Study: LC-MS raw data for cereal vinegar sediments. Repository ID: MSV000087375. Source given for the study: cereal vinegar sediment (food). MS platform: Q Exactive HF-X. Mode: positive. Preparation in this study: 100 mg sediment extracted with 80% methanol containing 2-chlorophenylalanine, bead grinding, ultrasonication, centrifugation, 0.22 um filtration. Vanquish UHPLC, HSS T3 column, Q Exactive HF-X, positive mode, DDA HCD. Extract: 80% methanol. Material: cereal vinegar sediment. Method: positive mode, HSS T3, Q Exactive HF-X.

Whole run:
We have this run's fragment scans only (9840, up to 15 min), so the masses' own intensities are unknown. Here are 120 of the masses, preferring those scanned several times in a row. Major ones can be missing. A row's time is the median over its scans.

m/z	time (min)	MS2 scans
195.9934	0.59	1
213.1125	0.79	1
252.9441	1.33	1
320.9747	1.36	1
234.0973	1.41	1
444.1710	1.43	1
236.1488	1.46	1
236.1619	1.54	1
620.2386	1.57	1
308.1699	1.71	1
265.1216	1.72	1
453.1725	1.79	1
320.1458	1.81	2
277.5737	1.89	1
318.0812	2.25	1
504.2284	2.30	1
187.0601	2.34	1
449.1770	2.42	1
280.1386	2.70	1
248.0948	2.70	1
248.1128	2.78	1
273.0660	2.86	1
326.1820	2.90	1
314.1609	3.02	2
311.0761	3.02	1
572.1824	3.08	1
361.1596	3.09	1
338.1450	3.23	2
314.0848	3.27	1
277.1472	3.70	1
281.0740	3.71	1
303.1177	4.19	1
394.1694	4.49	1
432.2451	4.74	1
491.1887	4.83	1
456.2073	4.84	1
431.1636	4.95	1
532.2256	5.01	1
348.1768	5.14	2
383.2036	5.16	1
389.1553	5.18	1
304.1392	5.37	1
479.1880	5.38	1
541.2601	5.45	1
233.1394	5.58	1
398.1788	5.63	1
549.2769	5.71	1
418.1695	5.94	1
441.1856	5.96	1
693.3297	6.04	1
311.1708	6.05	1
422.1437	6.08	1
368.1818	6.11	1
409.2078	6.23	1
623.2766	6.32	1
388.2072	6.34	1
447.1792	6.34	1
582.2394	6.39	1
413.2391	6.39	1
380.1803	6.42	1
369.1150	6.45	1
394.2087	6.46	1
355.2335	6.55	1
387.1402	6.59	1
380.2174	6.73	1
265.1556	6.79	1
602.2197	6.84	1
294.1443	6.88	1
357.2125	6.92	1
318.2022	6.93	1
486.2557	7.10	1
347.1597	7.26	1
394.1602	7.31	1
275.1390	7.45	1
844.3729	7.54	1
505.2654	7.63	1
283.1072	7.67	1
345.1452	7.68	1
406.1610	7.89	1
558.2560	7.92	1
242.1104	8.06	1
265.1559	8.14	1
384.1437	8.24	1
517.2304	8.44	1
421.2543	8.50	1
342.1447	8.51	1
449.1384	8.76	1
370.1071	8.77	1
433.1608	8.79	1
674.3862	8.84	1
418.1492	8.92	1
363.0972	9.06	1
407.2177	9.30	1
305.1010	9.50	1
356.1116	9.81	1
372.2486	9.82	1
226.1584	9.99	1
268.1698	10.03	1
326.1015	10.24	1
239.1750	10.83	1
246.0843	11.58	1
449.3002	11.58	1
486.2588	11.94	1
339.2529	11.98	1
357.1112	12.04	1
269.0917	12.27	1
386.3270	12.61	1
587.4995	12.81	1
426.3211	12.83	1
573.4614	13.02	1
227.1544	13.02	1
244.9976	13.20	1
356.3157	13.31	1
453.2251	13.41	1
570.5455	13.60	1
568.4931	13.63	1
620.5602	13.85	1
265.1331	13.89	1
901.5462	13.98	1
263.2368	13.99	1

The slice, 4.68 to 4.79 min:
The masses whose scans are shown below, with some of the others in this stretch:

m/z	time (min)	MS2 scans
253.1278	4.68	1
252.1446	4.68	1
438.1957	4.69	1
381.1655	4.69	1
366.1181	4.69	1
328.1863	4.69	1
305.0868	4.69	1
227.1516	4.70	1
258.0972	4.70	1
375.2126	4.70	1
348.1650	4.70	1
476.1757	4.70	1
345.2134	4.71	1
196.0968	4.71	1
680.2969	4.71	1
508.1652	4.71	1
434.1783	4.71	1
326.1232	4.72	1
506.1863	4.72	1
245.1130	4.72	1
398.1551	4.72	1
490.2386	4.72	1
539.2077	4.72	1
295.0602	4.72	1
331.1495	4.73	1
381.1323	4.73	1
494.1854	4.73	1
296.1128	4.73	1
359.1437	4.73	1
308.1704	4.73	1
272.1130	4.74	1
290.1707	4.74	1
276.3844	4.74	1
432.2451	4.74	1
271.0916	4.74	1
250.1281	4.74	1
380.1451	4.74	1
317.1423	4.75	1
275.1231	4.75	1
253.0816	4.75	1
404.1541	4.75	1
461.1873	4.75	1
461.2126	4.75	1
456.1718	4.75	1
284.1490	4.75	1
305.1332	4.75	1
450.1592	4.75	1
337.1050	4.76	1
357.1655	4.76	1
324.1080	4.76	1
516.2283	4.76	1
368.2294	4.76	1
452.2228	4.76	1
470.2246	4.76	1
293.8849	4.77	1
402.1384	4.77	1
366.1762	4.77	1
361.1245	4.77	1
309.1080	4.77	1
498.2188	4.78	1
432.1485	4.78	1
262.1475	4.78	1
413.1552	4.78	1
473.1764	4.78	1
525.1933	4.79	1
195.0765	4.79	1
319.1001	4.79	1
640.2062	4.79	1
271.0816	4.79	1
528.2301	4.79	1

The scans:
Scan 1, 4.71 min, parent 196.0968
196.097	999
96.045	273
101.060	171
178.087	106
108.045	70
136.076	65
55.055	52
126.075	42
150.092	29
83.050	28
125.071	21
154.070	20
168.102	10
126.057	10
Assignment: Ion formula C10H14NO3+; adduct and structure open.
Assigned peaks: 196.097 precursor; 178.087 C10H12NO2+; 150.092 C9H12NO+; 136.076 C8H10NO+; 108.045 C6H6NO+; 101.060 C5H9O2+; 96.045 C5H6NO+; 83.050 C5H7O+; 55.055 C4H7+

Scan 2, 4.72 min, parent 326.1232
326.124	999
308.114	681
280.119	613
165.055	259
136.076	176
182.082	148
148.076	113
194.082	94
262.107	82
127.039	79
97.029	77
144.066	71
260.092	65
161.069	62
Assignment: Ion formula C15H20NO7+; adduct and structure open.
Assigned peaks: 326.124 precursor; 308.114 C15H18NO6+; 280.119 C14H18NO5+; 260.092 C14H14NO4+; 194.082 C10H12NO3+; 182.082 C9H12NO3+; 165.055 C9H9O3+; 148.076 C9H10NO+; 144.066 C6H10NO3+; 136.076 C8H10NO+; 127.039 C6H7O3+; 97.029 C5H5O2+

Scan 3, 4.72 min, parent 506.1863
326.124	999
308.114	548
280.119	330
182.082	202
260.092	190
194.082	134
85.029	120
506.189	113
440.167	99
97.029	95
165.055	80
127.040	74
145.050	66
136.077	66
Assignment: Ion C21H32NO13+, likely [M+H]+ of C21H31NO13; structure open.
Assigned peaks: 506.189 precursor; 326.124 C15H20NO7+; 308.114 C15H18NO6+; 280.119 C14H18NO5+; 260.092 C14H14NO4+; 194.082 C10H12NO3+; 182.082 C9H12NO3+; 165.055 C9H9O3+; 145.050 C6H9O4+; 136.077 C8H10NO+; 127.040 C6H7O3+; 97.029 C5H5O2+; 85.029 C4H5O2+

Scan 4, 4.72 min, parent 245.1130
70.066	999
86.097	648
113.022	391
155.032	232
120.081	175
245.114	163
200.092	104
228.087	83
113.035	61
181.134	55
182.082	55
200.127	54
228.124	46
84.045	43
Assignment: [M+H]+ of C10H16N2O5; a weak lead is Prolylglutamic acid, O=C(O)CCC(NC(=O)C1CCCN1)C(=O)O or something close to it.
Assigned peaks: 245.114 precursor; 228.087 C10H14NO5+; 200.092 C9H14NO4+; 182.082 C9H12NO3+; 120.081 C8H10N+; 113.035 C4H5N2O2+; 86.097 C5H12N+; 84.045 C4H6NO+; 70.066 C4H8N+
Ranked candidates for C10H16N2O5 [M+H]+: Prolylglutamic acid, O=C(O)CCC(NC(=O)C1CCCN1)C(=O)O: 29%; other: 71%

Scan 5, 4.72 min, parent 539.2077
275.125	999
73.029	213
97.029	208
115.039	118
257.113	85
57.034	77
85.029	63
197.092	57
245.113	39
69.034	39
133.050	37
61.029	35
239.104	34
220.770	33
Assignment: Ion formula C21H35N2O14+; adduct and structure open.
Assigned peaks: 275.125 C11H19N2O6+; 197.092 C9H13N2O3+; 115.039 C5H7O3+; 97.029 C5H5O2+; 85.029 C4H5O2+; 73.029 C3H5O2+; 57.034 C3H5O+

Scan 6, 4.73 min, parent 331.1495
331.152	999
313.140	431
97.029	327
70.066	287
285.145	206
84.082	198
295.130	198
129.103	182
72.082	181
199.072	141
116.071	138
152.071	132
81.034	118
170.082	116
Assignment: Ion formula probably C14H23N2O7+.
Assigned peaks: 331.152 precursor; 313.140 C14H21N2O6+; 295.130 C14H19N2O5+; 285.145 C13H21N2O5+; 199.072 C8H11N2O4+; 170.082 C8H12NO3+; 152.071 C8H10NO2+; 129.103 C6H13N2O+; 116.071 C5H10NO2+; 97.029 C5H5O2+; 84.082 C5H10N+; 81.034 C5H5O+; 72.082 C4H10N+; 70.066 C4H8N+

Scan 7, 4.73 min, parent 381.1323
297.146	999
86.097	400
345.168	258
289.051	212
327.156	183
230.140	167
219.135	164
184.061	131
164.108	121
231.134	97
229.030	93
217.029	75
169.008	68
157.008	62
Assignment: Tentative formulas, best first: C14H25N2O8S+ 0.55; C16H22N4O5P+ 0.45. Assuming C14H25N2O8S+: assigned product ions: 297.146 C14H21N2O5+, 231.134 C10H19N2O4+, 230.140 C11H20NO4+, 219.135 C9H19N2O4+, 217.029 C7H9N2O4S+, 184.061 C8H10NO4+, 169.008 C6H5N2O2S+, 164.108 C10H14NO+, 157.008 C5H5N2O2S+, 86.097 C5H12N+.

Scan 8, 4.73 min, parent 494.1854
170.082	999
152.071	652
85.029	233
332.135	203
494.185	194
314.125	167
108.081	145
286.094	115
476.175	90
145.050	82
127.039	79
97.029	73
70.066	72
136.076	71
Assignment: Ion C20H32NO13+, likely [M+H]+ of C20H31NO13; structure open.
Assigned peaks: 494.185 precursor; 332.135 C14H22NO8+; 314.125 C14H20NO7+; 286.094 C12H16NO7+; 170.082 C8H12NO3+; 152.071 C8H10NO2+; 145.050 C6H9O4+; 136.076 C8H10NO+; 127.039 C6H7O3+; 108.081 C7H10N+; 97.029 C5H5O2+; 85.029 C4H5O2+; 70.066 C4H8N+

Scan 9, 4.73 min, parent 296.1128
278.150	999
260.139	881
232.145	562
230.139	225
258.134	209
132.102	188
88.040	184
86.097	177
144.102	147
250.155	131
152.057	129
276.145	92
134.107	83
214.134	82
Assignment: By mass alone: 144.102 C7H14NO2+, 132.102 C6H14NO2+, 88.040 C3H6NO2+, 86.097 C5H12N+. Commonly read as 86.097 (leucine or isoleucine immonium), though other structures fit.

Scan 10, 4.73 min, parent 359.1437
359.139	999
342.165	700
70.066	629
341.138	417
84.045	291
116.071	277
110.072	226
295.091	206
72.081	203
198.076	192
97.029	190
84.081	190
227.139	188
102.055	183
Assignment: By mass alone: 116.071 C5H10NO2+, 110.072 C5H8N3+, 102.055 C4H8NO2+, 97.029 C5H5O2+, 84.081 C5H10N+, 84.045 C4H6NO+, 72.081 C4H10N+, 70.066 C4H8N+. Commonly read as 110.072 (histidine immonium), 84.081 (lysine or pipecolate immonium), 84.045 (glutamate or glutamine fragment), though other structures fit.

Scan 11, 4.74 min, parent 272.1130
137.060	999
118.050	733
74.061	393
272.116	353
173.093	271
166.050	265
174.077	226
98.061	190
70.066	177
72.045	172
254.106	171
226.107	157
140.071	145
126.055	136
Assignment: Ion C12H18NO6+, likely [M+H]+ of C12H17NO6; structure open.
Assigned peaks: 272.116 precursor; 174.077 C7H12NO4+; 166.050 C8H8NO3+; 140.071 C7H10NO2+; 137.060 C8H9O2+; 126.055 C6H8NO2+; 118.050 C4H8NO3+; 98.061 C5H8NO+; 74.061 C3H8NO+; 72.045 C3H6NO+; 70.066 C4H8N+

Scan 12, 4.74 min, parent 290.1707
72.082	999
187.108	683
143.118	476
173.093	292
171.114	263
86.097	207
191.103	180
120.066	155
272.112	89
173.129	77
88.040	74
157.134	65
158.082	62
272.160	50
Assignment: [M+H]+ of C12H23N3O5; a weak lead is Val-Ala-Thr, CC(NC(=O)C(N)C(C)C)C(=O)NC(C(=O)O)C(C)O or something close to it.
Assigned peaks: 191.103 C7H15N2O4+; 187.108 C8H15N2O3+; 173.129 C8H17N2O2+; 173.093 C7H13N2O3+; 171.114 C8H15N2O2+; 158.082 C7H12NO3+; 157.134 C8H17N2O+; 143.118 C7H15N2O+; 120.066 C4H10NO3+; 88.040 C3H6NO2+; 86.097 C5H12N+; 72.082 C4H10N+

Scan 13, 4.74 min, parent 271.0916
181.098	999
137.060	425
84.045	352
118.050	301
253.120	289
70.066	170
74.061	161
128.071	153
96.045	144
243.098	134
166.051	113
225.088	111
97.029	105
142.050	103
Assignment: Tentative formulas, best first: C11H15N2O6+ 0.60. The first would be C11H14N2O6 as [M+H]+. Assuming C11H15N2O6+: assigned product ions: 243.098 C10H15N2O5+, 225.088 C10H13N2O4+, 181.098 C9H13N2O2+, 166.051 C8H8NO3+, 142.050 C6H8NO3+, 137.060 C8H9O2+, 128.071 C6H10NO2+, 118.050 C4H8NO3+, 97.029 C5H5O2+, 96.045 C5H6NO+, 84.045 C4H6NO+, 74.061 C3H8NO+, 70.066 C4H8N+. Losses from the precursor: CO to 243.098, CH2O2 to 225.088, C5H7NO3 to 142.050.

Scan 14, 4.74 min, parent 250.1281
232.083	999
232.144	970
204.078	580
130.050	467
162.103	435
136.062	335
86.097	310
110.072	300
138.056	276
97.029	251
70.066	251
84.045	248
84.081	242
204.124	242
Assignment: Ion formula probably C10H20NO6+. Another ion of the same compound would help confirm this.

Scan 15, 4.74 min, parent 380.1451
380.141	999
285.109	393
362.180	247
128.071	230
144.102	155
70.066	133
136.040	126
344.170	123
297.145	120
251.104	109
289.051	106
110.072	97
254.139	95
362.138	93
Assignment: Losses from the precursor: HCl to 344.170, C5H7NO3 to 251.104. By mass alone: 144.102 C7H14NO2+, 128.071 C6H10NO2+, 110.072 C5H8N3+, 70.066 C4H8N+. Commonly read as 110.072 (histidine immonium), 70.066 (proline immonium), though other structures fit.

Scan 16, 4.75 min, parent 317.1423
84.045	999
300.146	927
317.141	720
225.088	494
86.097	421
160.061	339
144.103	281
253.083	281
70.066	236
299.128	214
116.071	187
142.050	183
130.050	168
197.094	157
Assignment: By mass alone: 160.061 C6H10NO4+, 130.050 C5H8NO3+, 116.071 C5H10NO2+, 86.097 C5H12N+, 84.045 C4H6NO+, 70.066 C4H8N+. Commonly read as 86.097 (leucine or isoleucine immonium), 84.045 (glutamate or glutamine fragment), 70.066 (proline immonium), though other structures fit.

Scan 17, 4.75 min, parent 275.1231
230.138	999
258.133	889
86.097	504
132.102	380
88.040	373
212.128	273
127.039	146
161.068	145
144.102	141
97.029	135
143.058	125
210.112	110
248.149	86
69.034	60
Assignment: By mass alone: 127.039 C6H7O3+, 97.029 C5H5O2+, 88.040 C3H6NO2+, 86.097 C5H12N+, 69.034 C4H5O+. Commonly read as 86.097 (leucine or isoleucine immonium), though other structures fit.

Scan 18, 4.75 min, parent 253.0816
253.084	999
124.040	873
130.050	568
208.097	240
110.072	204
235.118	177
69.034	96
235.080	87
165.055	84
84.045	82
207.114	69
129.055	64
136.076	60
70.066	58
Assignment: Ion formula probably C11H13N2O5+.
Assigned peaks: 253.084 precursor; 165.055 C9H9O3+; 136.076 C8H10NO+; 130.050 C5H8NO3+; 129.055 C6H9O3+; 124.040 C6H6NO2+; 84.045 C4H6NO+; 70.066 C4H8N+; 69.034 C4H5O+

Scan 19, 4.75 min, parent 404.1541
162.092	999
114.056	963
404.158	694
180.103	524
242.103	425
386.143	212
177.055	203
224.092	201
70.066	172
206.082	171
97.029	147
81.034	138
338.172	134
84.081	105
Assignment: Tentative formulas, best first: C17H26NO10+ 0.86. Assuming C17H26NO10+: assigned product ions: 242.103 C11H16NO5+, 224.092 C11H14NO4+, 206.082 C11H12NO3+, 180.103 C10H14NO2+, 177.055 C10H9O3+, 162.092 C10H12NO+, 114.056 C5H8NO2+, 97.029 C5H5O2+, 84.081 C5H10N+, 81.034 C5H5O+, 70.066 C4H8N+. Losses from the precursor: C6H10O5 to 242.103, C6H12O6 to 224.092.

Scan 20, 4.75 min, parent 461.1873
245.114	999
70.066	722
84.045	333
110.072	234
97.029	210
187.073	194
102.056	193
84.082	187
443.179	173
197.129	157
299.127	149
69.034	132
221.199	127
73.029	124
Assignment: Ion formula probably C18H29N4O10+.
Assigned peaks: 443.179 C18H27N4O9+; 245.114 C10H17N2O5+; 197.129 C10H17N2O2+; 187.073 C7H11N2O4+; 110.072 C5H8N3+; 102.056 C4H8NO2+; 97.029 C5H5O2+; 84.082 C5H10N+; 84.045 C4H6NO+; 73.029 C3H5O2+; 70.066 C4H8N+; 69.034 C4H5O+

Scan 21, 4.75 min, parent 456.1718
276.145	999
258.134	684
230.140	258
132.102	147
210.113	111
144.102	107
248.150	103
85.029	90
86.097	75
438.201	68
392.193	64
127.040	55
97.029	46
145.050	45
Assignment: Ion formula probably C17H30NO13+. Another ion of the same compound would help confirm this.
Assigned peaks: 276.145 C12H22NO6+; 258.134 C12H20NO5+; 248.150 C11H22NO5+; 230.140 C11H20NO4+; 210.113 C11H16NO3+; 145.050 C6H9O4+; 144.102 C7H14NO2+; 132.102 C6H14NO2+; 127.040 C6H7O3+; 97.029 C5H5O2+; 86.097 C5H12N+; 85.029 C4H5O2+

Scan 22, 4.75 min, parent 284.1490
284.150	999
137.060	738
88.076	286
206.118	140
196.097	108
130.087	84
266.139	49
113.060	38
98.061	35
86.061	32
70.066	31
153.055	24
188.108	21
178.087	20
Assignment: Ion C14H22NO5+, likely [M+H]+ of C14H21NO5; structure open.
Assigned peaks: 284.150 precursor; 266.139 C14H20NO4+; 206.118 C12H16NO2+; 196.097 C10H14NO3+; 137.060 C8H9O2+; 130.087 C6H12NO2+; 113.060 C6H9O2+; 98.061 C5H8NO+; 88.076 C4H10NO+; 86.061 C4H8NO+; 70.066 C4H8N+

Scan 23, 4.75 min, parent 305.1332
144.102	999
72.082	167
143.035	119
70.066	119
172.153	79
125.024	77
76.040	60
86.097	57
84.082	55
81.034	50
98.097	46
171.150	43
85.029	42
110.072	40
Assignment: Tentative formulas, best first: C12H21N2O7+ 0.63. The first would be C12H20N2O7 as [M+H]+. Assuming C12H21N2O7+: assigned product ions: 171.150 C9H19N2O+, 144.102 C7H14NO2+, 143.035 C6H7O4+, 125.024 C6H5O3+, 98.097 C6H12N+, 86.097 C5H12N+, 85.029 C4H5O2+, 84.082 C5H10N+, 81.034 C5H5O+, 76.040 C2H6NO2+, 72.082 C4H10N+, 70.066 C4H8N+.

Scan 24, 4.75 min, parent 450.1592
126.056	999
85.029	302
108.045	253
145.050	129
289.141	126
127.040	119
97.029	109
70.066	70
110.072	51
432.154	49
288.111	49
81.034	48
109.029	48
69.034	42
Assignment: Ion C18H28NO12+, likely [M+H]+ of C18H27NO12; structure open.
Assigned peaks: 432.154 C18H26NO11+; 145.050 C6H9O4+; 127.040 C6H7O3+; 126.056 C6H8NO2+; 109.029 C6H5O2+; 108.045 C6H6NO+; 97.029 C5H5O2+; 85.029 C4H5O2+; 81.034 C5H5O+; 70.066 C4H8N+; 69.034 C4H5O+

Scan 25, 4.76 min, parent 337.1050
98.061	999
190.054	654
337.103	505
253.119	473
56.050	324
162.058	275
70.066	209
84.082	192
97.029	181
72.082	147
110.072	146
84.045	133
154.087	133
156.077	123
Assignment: By mass alone: 156.077 C6H10N3O2+, 154.087 C8H12NO2+, 110.072 C5H8N3+, 98.061 C5H8NO+, 97.029 C5H5O2+, 84.082 C5H10N+, 72.082 C4H10N+, 70.066 C4H8N+. Commonly read as 84.082 (lysine or pipecolate immonium), 70.066 (proline immonium), though other structures fit.

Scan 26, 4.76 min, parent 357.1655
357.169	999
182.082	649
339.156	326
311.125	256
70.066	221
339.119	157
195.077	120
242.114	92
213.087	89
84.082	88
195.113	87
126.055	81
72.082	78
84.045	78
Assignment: C16H25N2O7+ fits the precursor's mass; [M+H]+ of C16H24N2O7. Structure not assigned.
Assigned peaks: 357.169 precursor; 339.156 C16H23N2O6+; 311.125 C14H19N2O6+; 213.087 C9H13N2O4+; 195.113 C10H15N2O2+; 195.077 C9H11N2O3+; 182.082 C9H12NO3+; 126.055 C6H8NO2+; 84.082 C5H10N+; 84.045 C4H6NO+; 72.082 C4H10N+; 70.066 C4H8N+

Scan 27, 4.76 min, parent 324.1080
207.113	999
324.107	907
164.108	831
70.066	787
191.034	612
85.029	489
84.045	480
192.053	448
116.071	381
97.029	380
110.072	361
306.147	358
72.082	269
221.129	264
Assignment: By mass alone: 164.108 C10H14NO+, 116.071 C5H10NO2+, 110.072 C5H8N3+, 97.029 C5H5O2+, 85.029 C4H5O2+, 84.045 C4H6NO+, 70.066 C4H8N+. Commonly read as 110.072 (histidine immonium), 84.045 (glutamate or glutamine fragment), 70.066 (proline immonium), though other structures fit.

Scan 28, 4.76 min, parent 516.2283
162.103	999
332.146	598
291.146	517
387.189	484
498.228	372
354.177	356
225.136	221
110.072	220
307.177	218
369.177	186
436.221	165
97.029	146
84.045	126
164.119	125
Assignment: Losses from the precursor: C5H7NO3 to 387.189, C6H10O5 to 354.177. By mass alone: 164.119 C9H14N3+, 162.103 C9H12N3+, 110.072 C5H8N3+, 97.029 C5H5O2+, 84.045 C4H6NO+. Commonly read as 110.072 (histidine immonium), though other structures fit.

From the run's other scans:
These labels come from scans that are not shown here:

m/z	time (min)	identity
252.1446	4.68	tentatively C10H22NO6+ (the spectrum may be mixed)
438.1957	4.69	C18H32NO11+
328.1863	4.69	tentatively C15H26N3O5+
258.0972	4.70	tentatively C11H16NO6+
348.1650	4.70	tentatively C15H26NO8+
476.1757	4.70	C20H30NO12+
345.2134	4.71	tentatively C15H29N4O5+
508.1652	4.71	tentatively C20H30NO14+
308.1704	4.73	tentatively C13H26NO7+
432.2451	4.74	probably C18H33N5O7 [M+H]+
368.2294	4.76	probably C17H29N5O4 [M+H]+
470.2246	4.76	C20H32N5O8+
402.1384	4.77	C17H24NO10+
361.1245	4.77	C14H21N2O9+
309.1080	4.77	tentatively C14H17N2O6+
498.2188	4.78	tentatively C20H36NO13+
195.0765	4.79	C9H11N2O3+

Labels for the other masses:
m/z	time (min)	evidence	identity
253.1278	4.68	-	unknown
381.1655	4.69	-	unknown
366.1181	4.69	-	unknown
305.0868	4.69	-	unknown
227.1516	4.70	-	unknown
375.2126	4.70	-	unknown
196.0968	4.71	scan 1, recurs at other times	C10H14NO3+ (perhaps background, or a peak's tail)
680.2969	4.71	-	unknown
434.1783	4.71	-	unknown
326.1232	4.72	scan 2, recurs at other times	C15H20NO7+ (perhaps background, or a peak's tail)
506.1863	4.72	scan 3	probably C21H31NO13 [M+H]+
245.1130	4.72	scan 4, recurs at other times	tentatively Prolylglutamic acid or an isomer, C10H16N2O5 [M+H]+ (perhaps background, or a peak's tail)
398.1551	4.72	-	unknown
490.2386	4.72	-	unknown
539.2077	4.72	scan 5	C21H35N2O14+
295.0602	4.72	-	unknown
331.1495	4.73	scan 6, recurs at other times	tentatively C14H23N2O7+ (perhaps background, or a peak's tail)
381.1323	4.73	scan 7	unknown
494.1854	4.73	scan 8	probably C20H31NO13 [M+H]+
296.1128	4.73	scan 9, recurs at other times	unknown (perhaps background, or a peak's tail)
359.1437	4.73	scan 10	unknown
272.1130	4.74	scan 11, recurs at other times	probably C12H17NO6 [M+H]+ (perhaps background, or a peak's tail)
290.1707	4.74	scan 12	tentatively Val-Ala-Thr or an isomer, C12H23N3O5 [M+H]+
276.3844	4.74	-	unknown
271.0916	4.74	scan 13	unknown
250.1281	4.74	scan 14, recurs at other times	tentatively C10H20NO6+ (perhaps background, or a peak's tail)
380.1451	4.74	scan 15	unknown
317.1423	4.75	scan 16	unknown
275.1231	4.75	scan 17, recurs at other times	unknown (perhaps background, or a peak's tail)
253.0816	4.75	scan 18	tentatively C11H13N2O5+
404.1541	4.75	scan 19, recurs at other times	unknown (perhaps background, or a peak's tail)
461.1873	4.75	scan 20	tentatively C18H29N4O10+
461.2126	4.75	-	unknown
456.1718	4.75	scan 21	tentatively C17H30NO13+
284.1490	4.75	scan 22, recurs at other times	probably C14H21NO5 [M+H]+ (perhaps background, or a peak's tail)
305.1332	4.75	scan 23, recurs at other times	unknown (perhaps background, or a peak's tail)
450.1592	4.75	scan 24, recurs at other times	probably C18H27NO12 [M+H]+ (perhaps background, or a peak's tail)
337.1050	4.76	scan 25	unknown
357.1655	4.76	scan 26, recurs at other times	probably C16H24N2O7 [M+H]+ (perhaps background, or a peak's tail)
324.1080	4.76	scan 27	unknown
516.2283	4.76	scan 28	unknown
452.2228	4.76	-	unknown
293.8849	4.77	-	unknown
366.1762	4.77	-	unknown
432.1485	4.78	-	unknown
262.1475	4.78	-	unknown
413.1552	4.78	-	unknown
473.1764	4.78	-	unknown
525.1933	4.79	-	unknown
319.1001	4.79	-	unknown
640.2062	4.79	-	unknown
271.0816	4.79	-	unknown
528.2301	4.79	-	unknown